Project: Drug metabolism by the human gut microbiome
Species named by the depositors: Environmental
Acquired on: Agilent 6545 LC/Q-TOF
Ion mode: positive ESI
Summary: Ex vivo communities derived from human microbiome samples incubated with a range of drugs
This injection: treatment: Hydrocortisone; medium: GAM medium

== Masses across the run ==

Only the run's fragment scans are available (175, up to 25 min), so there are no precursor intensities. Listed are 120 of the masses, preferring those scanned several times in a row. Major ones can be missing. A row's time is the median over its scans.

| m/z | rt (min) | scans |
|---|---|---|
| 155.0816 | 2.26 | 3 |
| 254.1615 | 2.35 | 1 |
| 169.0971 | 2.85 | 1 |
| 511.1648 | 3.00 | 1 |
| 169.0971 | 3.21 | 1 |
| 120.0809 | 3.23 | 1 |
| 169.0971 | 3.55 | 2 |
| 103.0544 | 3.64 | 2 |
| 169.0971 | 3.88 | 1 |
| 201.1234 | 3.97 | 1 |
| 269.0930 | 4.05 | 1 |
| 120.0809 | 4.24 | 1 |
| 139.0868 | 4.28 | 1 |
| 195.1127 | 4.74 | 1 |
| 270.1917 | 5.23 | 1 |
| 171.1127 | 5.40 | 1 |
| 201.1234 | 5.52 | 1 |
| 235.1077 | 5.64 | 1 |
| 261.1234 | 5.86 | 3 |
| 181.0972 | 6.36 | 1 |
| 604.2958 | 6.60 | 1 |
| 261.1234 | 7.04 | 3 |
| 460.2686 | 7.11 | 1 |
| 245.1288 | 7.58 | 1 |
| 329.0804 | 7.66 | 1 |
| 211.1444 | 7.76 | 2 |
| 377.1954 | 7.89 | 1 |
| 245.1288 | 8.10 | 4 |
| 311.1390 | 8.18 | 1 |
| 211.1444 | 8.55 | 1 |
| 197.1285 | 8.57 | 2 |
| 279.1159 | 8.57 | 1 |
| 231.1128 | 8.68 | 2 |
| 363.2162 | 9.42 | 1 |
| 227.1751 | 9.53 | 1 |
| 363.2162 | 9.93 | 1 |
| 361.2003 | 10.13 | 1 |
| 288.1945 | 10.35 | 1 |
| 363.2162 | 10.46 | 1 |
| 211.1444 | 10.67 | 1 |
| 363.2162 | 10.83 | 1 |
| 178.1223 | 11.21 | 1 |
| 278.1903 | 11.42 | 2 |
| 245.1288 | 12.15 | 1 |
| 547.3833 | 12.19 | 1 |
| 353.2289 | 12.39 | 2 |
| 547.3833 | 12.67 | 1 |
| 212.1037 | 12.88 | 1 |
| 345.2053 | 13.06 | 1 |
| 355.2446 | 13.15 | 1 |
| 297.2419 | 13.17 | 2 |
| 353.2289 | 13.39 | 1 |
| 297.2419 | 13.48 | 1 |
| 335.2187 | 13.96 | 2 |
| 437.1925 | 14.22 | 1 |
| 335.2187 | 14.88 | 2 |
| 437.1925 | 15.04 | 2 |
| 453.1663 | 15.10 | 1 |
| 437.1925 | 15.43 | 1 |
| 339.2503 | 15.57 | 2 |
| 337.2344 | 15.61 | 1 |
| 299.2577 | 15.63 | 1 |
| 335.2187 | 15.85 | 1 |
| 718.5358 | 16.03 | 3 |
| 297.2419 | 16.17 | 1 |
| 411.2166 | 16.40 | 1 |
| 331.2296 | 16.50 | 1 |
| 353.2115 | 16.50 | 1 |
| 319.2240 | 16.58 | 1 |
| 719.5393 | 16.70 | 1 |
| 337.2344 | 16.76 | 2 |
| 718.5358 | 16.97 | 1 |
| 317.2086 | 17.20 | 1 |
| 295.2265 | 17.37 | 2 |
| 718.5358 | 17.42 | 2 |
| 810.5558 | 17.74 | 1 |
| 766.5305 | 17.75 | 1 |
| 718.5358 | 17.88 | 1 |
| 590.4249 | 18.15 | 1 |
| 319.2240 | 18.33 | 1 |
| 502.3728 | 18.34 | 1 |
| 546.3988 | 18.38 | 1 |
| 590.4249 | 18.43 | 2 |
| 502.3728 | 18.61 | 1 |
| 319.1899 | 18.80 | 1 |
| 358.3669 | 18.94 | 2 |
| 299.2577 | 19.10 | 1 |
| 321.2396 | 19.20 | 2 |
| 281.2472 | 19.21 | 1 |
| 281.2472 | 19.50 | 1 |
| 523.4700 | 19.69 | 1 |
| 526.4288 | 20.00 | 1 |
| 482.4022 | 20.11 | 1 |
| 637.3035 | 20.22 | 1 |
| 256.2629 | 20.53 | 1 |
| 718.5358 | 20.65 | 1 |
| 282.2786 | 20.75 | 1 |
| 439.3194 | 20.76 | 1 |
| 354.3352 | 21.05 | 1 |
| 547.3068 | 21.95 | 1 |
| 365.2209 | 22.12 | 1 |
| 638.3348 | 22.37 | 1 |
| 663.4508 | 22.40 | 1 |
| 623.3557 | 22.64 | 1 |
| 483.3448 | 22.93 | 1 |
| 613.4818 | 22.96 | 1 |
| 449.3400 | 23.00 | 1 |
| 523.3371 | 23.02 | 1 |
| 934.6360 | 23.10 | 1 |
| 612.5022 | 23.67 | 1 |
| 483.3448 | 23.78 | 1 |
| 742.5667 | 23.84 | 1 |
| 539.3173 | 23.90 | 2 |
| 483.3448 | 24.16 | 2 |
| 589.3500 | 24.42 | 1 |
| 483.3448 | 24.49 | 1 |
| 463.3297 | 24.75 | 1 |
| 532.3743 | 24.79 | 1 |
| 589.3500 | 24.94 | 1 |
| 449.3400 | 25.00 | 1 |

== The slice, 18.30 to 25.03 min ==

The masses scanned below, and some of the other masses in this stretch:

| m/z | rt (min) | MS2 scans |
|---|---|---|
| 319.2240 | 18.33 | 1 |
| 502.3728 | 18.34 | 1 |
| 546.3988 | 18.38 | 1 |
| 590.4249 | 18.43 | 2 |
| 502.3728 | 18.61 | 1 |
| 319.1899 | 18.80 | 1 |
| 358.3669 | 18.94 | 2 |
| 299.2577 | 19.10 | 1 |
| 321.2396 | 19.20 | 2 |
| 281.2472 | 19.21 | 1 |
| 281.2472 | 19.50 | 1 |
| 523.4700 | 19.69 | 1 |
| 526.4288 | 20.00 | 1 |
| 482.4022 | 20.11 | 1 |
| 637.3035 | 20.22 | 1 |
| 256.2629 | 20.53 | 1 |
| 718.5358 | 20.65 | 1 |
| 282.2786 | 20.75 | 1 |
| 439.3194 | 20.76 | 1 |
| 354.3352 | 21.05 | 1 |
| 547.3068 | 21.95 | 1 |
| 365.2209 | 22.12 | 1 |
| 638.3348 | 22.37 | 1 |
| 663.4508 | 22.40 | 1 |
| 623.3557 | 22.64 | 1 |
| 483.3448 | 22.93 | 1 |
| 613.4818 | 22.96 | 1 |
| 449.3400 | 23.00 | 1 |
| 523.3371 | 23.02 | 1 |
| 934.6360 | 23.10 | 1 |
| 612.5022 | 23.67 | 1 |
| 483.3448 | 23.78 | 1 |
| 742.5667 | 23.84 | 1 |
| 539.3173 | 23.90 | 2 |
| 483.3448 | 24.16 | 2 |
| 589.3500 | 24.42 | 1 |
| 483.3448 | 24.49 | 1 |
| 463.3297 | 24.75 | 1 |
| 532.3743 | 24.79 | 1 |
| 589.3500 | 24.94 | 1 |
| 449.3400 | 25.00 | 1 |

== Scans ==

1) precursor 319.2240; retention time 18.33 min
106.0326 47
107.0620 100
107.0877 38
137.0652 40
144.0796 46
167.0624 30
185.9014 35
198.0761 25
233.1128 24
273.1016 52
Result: The ion is C18H32NaO3+. Another ion of the same compound would help confirm this. Much of the strong signal is not assigned to this ion.

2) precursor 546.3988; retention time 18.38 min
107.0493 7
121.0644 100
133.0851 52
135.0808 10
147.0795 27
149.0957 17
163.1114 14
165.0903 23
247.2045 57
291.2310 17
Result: [M+NH4]+ of C29H52O8; a weak lead is CCCCCCCCCc1ccc(OCCOCCOCCOCCOCCOCCOCCO)cc1 or something close to it.
Structure candidates for C29H52O8 [M+NH4]+, most likely first: CCCCCCCCCc1ccc(OCCOCCOCCOCCOCCOCCOCCO)cc1 (0.21) | CCCCCCC(C)(C)c1ccc(OCCOCCOCCOCCOCCOCCOCCO)cc1 (0.17) | none of these (0.62)
Assigned peaks: 107.0493 = C7H7O+ | 121.0644 = C8H9O+ | 135.0808 = C9H11O+ | 147.0795 = C10H11O+ | 149.0957 = C10H13O+ | 163.1114 = C11H15O+ | 165.0903 = C10H13O2+ | 247.2045 = C17H27O+ | 291.2310 = C19H31O2+

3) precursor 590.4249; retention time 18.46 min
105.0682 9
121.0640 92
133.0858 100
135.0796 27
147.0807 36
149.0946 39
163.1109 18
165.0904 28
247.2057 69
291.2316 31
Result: [M+NH4]+ of C31H56O9; a weak lead is CCCCCCCCCc1ccc(OCCOCCOCCOCCOCCOCCOCCOCCO)cc1 or something close to it. This scan alone may not settle the call.
Structure candidates for C31H56O9 [M+NH4]+, most likely first: CCCCCCCCCc1ccc(OCCOCCOCCOCCOCCOCCOCCOCCO)cc1 (0.39) | CCC(C)CCC(CC)c1ccc(OCCOCCOCCOCCOCCOCCOCCOCCO)cc1 (0.03) | CCCCCCC(C)(C)c1ccc(OCCOCCOCCOCCOCCOCCOCCOCCO)cc1 (0.03) | CCCCC(CCCC)c1ccc(OCCOCCOCCOCCOCCOCCOCCOCCO)cc1 (0.03) | none of these (0.52)
Assigned peaks: 105.0682 = C8H9+ | 121.0640 = C8H9O+ | 135.0796 = C9H11O+ | 147.0807 = C10H11O+ | 149.0946 = C10H13O+ | 163.1109 = C11H15O+ | 165.0904 = C10H13O2+ | 247.2057 = C17H27O+ | 291.2316 = C19H31O2+

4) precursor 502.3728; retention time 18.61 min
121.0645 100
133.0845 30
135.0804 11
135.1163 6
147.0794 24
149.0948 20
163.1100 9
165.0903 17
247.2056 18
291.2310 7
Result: Tentatively CCCCCCCCCc1ccc(OCCOCCOCCOCCOCCOCCO)cc1 (C27H48O7, [M+NH4]+).
Structure candidates for C27H48O7 [M+NH4]+, most likely first: CCCCCCCCCc1ccc(OCCOCCOCCOCCOCCOCCO)cc1 (0.64) | none of these (0.36)
Assigned peaks: 121.0645 = C8H9O+ | 135.0804 = C9H11O+ | 135.1163 = C10H15+ | 147.0794 = C10H11O+ | 149.0948 = C10H13O+ | 163.1100 = C11H15O+ | 165.0903 = C10H13O2+ | 247.2056 = C17H27O+

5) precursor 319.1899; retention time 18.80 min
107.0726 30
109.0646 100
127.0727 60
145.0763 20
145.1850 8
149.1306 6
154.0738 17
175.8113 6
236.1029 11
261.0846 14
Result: Tentative composition C19H27O4+. This scan alone may not settle the call. Much of the strong signal is not assigned to this ion.

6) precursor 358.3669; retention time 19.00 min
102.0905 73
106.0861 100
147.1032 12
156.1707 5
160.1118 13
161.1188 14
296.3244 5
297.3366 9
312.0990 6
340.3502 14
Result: Tentative composition C22H48NO2+.
Assigned peaks: 102.0905 = C5H12NO+ | 106.0861 = C4H12NO2+

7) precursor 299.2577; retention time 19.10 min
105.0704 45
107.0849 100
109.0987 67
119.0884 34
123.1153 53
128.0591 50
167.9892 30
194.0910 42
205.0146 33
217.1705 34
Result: Likely formula C18H34O3 ([M+H]+, ion C18H35O3+). Much of the strong signal is not assigned to this ion.

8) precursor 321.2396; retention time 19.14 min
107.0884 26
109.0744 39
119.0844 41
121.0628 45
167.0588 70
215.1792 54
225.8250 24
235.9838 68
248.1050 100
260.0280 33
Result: The ion is C18H34NaO3+. Another ion of the same compound would help confirm this. Much of the strong signal is not assigned to this ion.

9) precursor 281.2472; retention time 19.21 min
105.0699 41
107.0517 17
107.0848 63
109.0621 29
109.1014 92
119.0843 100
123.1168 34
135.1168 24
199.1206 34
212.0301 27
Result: The ion is C18H33O2+.
Assigned peaks: 105.0699 = C8H9+ | 107.0848 = C8H11+ | 109.1014 = C8H13+ | 119.0843 = C9H11+ | 123.1168 = C9H15+ | 135.1168 = C10H15+

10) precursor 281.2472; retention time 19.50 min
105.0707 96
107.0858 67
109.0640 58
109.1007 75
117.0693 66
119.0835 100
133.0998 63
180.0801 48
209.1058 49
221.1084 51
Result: Tentative composition C18H33O2+.
Assigned peaks: 105.0707 = C8H9+ | 107.0858 = C8H11+ | 109.0640 = C7H9O+ | 109.1007 = C8H13+ | 117.0693 = C9H9+ | 133.0998 = C10H13+

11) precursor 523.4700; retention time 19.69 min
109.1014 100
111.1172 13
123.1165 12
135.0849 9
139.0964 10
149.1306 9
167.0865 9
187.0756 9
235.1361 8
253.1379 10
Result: By mass alone: 111.1172 C8H15+, 109.1014 C8H13+.

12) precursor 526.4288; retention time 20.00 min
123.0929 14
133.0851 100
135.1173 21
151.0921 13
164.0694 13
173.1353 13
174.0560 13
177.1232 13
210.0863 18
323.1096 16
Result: By mass alone: 135.1173 C10H15+, 123.0929 C7H11N2+.

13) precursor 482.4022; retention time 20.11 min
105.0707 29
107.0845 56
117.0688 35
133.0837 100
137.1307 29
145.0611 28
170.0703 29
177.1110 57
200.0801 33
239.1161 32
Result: Tentative composition C25H56NO7+. This spectrum alone may not be enough to confirm it.

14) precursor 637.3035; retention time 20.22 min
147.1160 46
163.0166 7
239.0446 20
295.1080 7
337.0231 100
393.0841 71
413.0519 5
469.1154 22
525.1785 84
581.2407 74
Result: Tentative composition C33H51O8P2+.
Structure candidates for C33H50O8P2 [M+H]+, most likely first: CC(C)(C)c1ccc(OP2(=O)OCC3(CO2)COP(=O)(Oc2ccc(C(C)(C)C)cc2C(C)(C)C)OC3)c(C(C)(C)C)c1 (0.32) | none of these (0.68)
Assigned peaks: 147.1160 = C11H15+ | 393.0841 = C15H23O8P2+ | 413.0519 = C17H19O8P2+ | 469.1154 = C21H27O8P2+ | 525.1785 = C25H35O8P2+ | 581.2407 = C29H43O8P2+ (loss of C4H8)

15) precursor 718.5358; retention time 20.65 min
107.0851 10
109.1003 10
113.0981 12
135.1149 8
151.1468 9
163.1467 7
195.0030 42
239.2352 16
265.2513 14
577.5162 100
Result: PE 34:1, C39H76NO8P, [M+H]+; phosphatidylethanolamine by its class-specific fragments. Sum composition; the individual chains are not resolved.
Assigned peaks: 107.0851 = C8H11+ | 109.1003 = C8H13+ | 135.1149 = C10H15+ | 151.1468 = C11H19+ | 163.1467 = C12H19+ | 195.0030 = C5H8O6P+ | 239.2352 = C16H31O+ | 265.2513 = C18H33O+ | 577.5162 = C37H69O4+

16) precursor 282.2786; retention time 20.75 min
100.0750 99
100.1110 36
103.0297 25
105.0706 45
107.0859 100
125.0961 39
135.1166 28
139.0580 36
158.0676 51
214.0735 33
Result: Likely formula C18H35NO ([M+H]+, ion C18H36NO+).
Assigned peaks: 100.0750 = C5H10NO+ | 100.1110 = C6H14N+ | 105.0706 = C8H9+ | 107.0859 = C8H11+ | 125.0961 = C8H13O+ | 135.1166 = C10H15+

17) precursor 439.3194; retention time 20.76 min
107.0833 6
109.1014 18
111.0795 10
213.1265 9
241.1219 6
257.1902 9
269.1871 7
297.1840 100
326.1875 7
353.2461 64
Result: The ion is C29H43O3+.
Assigned peaks: 109.1014 = C8H13+ | 111.0795 = C7H11O+ | 213.1265 = C15H17O+ | 241.1219 = C16H17O2+ | 257.1902 = C18H25O+ | 269.1871 = C19H25O+ | 297.1840 = C20H25O2+ | 353.2461 = C24H33O2+ (loss of C5H10O)

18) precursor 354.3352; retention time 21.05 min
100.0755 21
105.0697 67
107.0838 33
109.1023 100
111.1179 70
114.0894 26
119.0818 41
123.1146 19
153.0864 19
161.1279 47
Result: Tentative composition C22H44NO2+.
Assigned peaks: 105.0697 = C8H9+ | 107.0838 = C8H11+ | 109.1023 = C8H13+ | 111.1179 = C8H15+

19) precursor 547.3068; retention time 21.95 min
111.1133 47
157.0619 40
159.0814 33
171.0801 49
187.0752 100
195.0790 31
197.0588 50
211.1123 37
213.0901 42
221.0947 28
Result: No annotation.

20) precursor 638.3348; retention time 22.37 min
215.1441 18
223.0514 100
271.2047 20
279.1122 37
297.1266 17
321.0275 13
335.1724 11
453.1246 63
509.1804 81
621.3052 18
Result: Tentatively CC(C)(C)c1ccc(OP2OCC3(CO2)COP(=O)(Oc2ccc(C(C)(C)C)cc2C(C)(C)C)OC3)c(C(C)(C)C)c1 (C33H50O7P2, [M+NH4]+).
Structure candidates for C33H50O7P2 [M+NH4]+, most likely first: CC(C)(C)c1ccc(OP2OCC3(CO2)COP(=O)(Oc2ccc(C(C)(C)C)cc2C(C)(C)C)OC3)c(C(C)(C)C)c1 (0.51) | none of these (0.49)
Assigned peaks: 215.1441 = C15H19O+ | 271.2047 = C19H27O+ | 335.1724 = C12H33O6P2+ | 453.1246 = C21H27O7P2+ | 509.1804 = C25H35O7P2+ | 621.3052 = C33H51O7P2+ (loss of NH3)

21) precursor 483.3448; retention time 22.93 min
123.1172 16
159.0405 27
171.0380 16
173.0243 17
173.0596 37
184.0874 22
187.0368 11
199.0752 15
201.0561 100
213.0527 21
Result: By mass alone: 171.0380 C6H7N2O4+, 123.1172 C9H15+.

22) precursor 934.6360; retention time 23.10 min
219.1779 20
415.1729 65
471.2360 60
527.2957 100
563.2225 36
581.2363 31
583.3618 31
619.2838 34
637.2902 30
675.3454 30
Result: Tentatively CC(C)(C)c1cc(CCC(=O)OCC(CO)(COC(=O)CCc2cc(C(C)(C)C)c(O)c(C(C)(C)C)c2)COC(=O)CCc2cc(C(C)(C)C)c(O)c(C(C)(C)C)c2)cc(C(C)(C)C)c1O (C56H84O10, [M+NH4]+).
Structure candidates for C56H84O10 [M+NH4]+, most likely first: CC(C)(C)c1cc(CCC(=O)OCC(CO)(COC(=O)CCc2cc(C(C)(C)C)c(O)c(C(C)(C)C)c2)COC(=O)CCc2cc(C(C)(C)C)c(O)c(C(C)(C)C)c2)cc(C(C)(C)C)c1O (0.67) | none of these (0.33)
Assigned peaks: 527.2957 = C31H43O7+ | 581.2363 = C32H37O10+ | 583.3618 = C35H51O7+

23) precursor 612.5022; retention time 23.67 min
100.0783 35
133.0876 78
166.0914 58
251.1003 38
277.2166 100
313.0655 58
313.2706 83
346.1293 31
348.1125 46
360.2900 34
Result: The ion is C32H70NO9+. This scan alone may not settle the call.

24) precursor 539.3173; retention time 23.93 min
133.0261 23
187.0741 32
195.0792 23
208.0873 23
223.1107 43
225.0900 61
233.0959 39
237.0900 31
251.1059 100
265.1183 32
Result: Formula candidates: C27H48NaO9+ 0.12.

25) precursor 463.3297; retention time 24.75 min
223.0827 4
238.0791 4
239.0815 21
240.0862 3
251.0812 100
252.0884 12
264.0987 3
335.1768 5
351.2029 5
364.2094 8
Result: [M+H]+ of C30H42N2O2; a weak lead is 1,4-bis(octylamino)anthracene-9,10-dione, CCCCCCCCNc1ccc(NCCCCCCCC)c2c1C(=O)c1ccccc1C2=O or something close to it. Class: Anthracenes.
Assigned peaks: 239.0815 = C14H11N2O2+ | 251.0812 = C15H11N2O2+ | 335.1768 = C21H23N2O2+ | 351.2029 = C22H27N2O2+

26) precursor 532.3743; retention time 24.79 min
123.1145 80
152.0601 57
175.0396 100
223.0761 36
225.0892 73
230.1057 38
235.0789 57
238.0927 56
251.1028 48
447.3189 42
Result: Formula candidates: C26H56NNaO6P+ 0.11.

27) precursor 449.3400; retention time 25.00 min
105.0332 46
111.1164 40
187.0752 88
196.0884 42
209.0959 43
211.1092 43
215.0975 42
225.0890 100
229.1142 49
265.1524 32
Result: Tentative composition C31H45O2+. This scan alone may not settle the call.
Structure candidates, most likely first: CC(=CCC1=C(C)C(=O)c2ccccc2C1=O)CCC=C(C)CCCC(C)CCCC(C)C as [M+H]+ (0.22) | Phytonadione epoxide, (E,2S,3R)-, CC(=CCC12OC1(C)C(=O)c1ccccc1C2=O)CCCC(C)CCCC(C)CCCC(C)C as [M+H-H2O]+ (0.07) | none of these (0.71)
Assigned peaks: 105.0332 = C7H5O+ | 111.1164 = C8H15+ | 187.0752 = C12H11O2+ | 209.0959 = C15H13O+ | 211.1092 = C15H15O+ | 225.0890 = C15H13O2+

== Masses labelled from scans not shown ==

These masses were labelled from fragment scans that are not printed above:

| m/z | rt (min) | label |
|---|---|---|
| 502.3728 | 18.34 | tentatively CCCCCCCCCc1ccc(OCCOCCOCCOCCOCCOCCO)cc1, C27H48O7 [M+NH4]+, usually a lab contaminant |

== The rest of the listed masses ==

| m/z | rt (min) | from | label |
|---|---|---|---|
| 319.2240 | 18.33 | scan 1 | probably C18H32NaO3+ (the spectrum may be mixed) |
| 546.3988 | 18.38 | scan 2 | tentatively CCCCCCCCCc1ccc(OCCOCCOCCOCCOCCOCCOCCO)cc1 or an isomer, C29H52O8 [M+NH4]+, usually a lab contaminant |
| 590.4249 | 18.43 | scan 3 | tentatively CCCCCCCCCc1ccc(OCCOCCOCCOCCOCCOCCOCCOCCO)cc1 or an isomer, C31H56O9 [M+NH4]+, usually a lab contaminant |
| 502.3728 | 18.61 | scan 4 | tentatively CCCCCCCCCc1ccc(OCCOCCOCCOCCOCCOCCO)cc1, C27H48O7 [M+NH4]+, usually a lab contaminant |
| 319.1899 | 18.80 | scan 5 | tentatively C19H27O4+ (the spectrum may be mixed) |
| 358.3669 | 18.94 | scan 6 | tentatively C22H48NO2+ |
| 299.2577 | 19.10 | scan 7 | probably C18H34O3 [M+H]+ (the spectrum may be mixed) |
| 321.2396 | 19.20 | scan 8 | probably C18H34NaO3+ (the spectrum may be mixed) |
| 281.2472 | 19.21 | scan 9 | C18H33O2+ |
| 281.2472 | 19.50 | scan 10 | tentatively C18H33O2+ |
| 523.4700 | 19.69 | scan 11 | not assigned |
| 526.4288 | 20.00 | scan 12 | not assigned |
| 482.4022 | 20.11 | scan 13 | tentatively C25H56NO7+ |
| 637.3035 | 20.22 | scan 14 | tentatively C33H51O8P2+ |
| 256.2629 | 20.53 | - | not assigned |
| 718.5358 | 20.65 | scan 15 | PE 34:1, C39H76NO8P [M+H]+ |
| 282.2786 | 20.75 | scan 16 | probably C18H35NO [M+H]+ |
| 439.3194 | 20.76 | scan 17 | C29H43O3+ |
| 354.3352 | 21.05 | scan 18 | tentatively C22H44NO2+ |
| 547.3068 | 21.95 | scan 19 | not assigned |
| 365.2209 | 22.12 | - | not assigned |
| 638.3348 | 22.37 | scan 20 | tentatively CC(C)(C)c1ccc(OP2OCC3(CO2)COP(=O)(Oc2ccc(C(C)(C)C)cc2C(C)(C)C)OC3)c(C(C)(C)C)c1, C33H50O7P2 [M+NH4]+, usually a lab contaminant |
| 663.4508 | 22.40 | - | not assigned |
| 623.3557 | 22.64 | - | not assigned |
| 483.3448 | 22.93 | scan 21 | not assigned |
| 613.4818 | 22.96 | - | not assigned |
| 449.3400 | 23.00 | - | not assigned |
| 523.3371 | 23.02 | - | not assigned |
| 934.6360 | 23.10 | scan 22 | tentatively CC(C)(C)c1cc(CCC(=O)OCC(CO)(COC(=O)CCc2cc(C(C)(C)C)c(O)c(C(C)(C)C)c2)COC(=O)CCc2cc(C(C)(C)C)c(O)c(C(C)(C)C)c2)cc(C(C)(C)C)c1O, C56H84O10 [M+NH4]+, usually a lab contaminant |
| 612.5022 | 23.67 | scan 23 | probably C32H70NO9+ |
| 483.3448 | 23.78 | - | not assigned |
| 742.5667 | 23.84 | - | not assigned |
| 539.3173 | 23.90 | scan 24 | not assigned |
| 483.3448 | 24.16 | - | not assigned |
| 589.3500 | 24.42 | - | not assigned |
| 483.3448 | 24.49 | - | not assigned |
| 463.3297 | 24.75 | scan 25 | tentatively 1,4-bis(octylamino)anthracene-9,10-dione or an isomer, C30H42N2O2 [M+H]+, usually a lab contaminant |
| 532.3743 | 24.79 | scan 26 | not assigned |
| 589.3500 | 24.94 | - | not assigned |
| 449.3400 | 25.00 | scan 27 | tentatively C31H45O2+ |